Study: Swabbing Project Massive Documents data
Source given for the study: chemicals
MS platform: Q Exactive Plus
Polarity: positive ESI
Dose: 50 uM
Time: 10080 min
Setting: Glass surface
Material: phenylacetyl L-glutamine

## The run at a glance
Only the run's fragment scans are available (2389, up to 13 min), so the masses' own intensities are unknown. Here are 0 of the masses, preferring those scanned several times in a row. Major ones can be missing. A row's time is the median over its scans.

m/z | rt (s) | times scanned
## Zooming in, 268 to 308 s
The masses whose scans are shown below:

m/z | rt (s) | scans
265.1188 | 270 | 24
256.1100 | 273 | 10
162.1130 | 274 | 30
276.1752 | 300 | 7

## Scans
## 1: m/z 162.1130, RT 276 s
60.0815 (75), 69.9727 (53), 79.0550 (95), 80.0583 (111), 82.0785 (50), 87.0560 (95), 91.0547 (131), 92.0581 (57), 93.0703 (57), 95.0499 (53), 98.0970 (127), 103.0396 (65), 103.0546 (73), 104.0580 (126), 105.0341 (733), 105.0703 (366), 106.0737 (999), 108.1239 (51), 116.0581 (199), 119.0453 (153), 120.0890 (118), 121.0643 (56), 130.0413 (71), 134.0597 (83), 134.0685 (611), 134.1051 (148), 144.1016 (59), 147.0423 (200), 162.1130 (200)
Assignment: Composition C7H16NO3+; not identified further. This scan alone may not settle the call. Much of the strong signal is not assigned to this ion.

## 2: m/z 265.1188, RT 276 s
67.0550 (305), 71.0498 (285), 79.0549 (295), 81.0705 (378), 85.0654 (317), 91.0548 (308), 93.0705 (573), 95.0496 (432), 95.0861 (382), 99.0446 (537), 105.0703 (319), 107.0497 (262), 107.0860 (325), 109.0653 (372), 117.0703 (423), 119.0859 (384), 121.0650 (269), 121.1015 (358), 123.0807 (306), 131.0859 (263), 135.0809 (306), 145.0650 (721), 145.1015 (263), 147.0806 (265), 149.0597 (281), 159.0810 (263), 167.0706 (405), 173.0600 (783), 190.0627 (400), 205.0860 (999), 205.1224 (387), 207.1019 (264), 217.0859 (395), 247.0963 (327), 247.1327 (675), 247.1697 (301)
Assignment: Tentative composition C13H17N2O4+. Confidence 0.60.
Assigned peaks:
- m/z 207.1019 C12H15O3+ (loss of CH2N2O)
- m/z 205.0860 C12H13O3+ (loss of CH4N2O)
- m/z 190.0627 C11H10O3+•
- m/z 173.0600 C11H9O2+ (loss of C2H8N2O2)
- m/z 167.0706 C9H11O3+ (loss of C4H6N2O)
- m/z 159.0810 C11H11O+
- m/z 149.0597 C9H9O2+
- m/z 147.0806 C10H11O+
- m/z 145.1015 C11H13+
- m/z 145.0650 C10H9O+
- m/z 135.0809 C9H11O+
- m/z 131.0859 C10H11+
- m/z 123.0807 C8H11O+
- m/z 121.1015 C9H13+
- m/z 121.0650 C8H9O+
- m/z 119.0859 C9H11+
- m/z 117.0703 C9H9+
- m/z 109.0653 C7H9O+
- m/z 107.0860 C8H11+
- m/z 107.0497 C7H7O+
- m/z 105.0703 C8H9+
- m/z 99.0446 C5H7O2+
- m/z 95.0861 C7H11+
- m/z 95.0496 C6H7O+
- m/z 93.0705 C7H9+
- m/z 91.0548 C7H7+
- m/z 85.0654 C5H9O+
- m/z 81.0705 C6H9+
- m/z 79.0549 C6H7+
- m/z 71.0498 C4H7O+
- m/z 67.0550 C5H7+

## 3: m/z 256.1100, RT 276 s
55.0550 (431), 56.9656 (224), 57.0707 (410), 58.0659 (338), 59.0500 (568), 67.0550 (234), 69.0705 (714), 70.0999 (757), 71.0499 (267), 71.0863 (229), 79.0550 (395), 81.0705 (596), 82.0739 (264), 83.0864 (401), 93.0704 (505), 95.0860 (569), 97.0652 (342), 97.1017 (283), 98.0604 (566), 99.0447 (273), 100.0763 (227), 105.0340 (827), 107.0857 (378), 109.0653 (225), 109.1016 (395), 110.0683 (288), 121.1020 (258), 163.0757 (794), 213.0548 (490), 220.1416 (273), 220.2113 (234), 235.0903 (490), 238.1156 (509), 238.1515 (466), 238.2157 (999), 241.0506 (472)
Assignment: Tentative composition C13H19ClNO2+. This scan alone may not settle the call. Confidence 0.78.
Assigned peaks:
- m/z 213.0548 C10H12ClNO2+•
- m/z 163.0757 C10H11O2+ (loss of C3H8ClN)
- m/z 121.1020 C9H13+
- m/z 109.1016 C8H13+
- m/z 109.0653 C7H9O+
- m/z 107.0857 C8H11+
- m/z 105.0340 C7H5O+
- m/z 100.0763 C5H10NO+
- m/z 99.0447 C5H7O2+
- m/z 98.0604 C5H8NO+
- m/z 97.1017 C7H13+
- m/z 97.0652 C6H9O+
- m/z 95.0860 C7H11+
- m/z 93.0704 C7H9+
- m/z 83.0864 C6H11+
- m/z 81.0705 C6H9+
- m/z 79.0550 C6H7+
- m/z 71.0863 C5H11+
- m/z 71.0499 C4H7O+
- m/z 69.0705 C5H9+
- m/z 67.0550 C5H7+
- m/z 59.0500 C3H7O+
- m/z 58.0659 C3H8N+
- m/z 57.0707 C4H9+
- m/z 55.0550 C4H7+

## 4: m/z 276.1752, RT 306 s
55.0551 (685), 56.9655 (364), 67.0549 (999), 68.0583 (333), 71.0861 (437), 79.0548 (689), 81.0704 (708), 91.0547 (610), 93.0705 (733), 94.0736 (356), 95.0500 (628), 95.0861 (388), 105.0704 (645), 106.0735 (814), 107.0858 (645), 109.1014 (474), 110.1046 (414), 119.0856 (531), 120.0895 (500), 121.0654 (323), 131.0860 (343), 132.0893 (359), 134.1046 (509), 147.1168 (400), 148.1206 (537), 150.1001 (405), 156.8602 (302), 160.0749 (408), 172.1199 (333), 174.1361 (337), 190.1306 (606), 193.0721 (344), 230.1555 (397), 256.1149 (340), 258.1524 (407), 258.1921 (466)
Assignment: Tentative composition C20H22N+. This scan alone may not settle the call.

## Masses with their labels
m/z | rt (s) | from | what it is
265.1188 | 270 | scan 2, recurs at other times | tentatively C13H17N2O4+ (perhaps background, or a peak's tail)
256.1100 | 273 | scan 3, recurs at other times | tentatively C13H19ClNO2+ (perhaps background, or a peak's tail)
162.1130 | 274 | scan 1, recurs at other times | probably C7H16NO3+ (the spectrum may be mixed) (perhaps background, or a peak's tail)
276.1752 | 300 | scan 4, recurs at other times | tentatively C20H22N+ (perhaps background, or a peak's tail)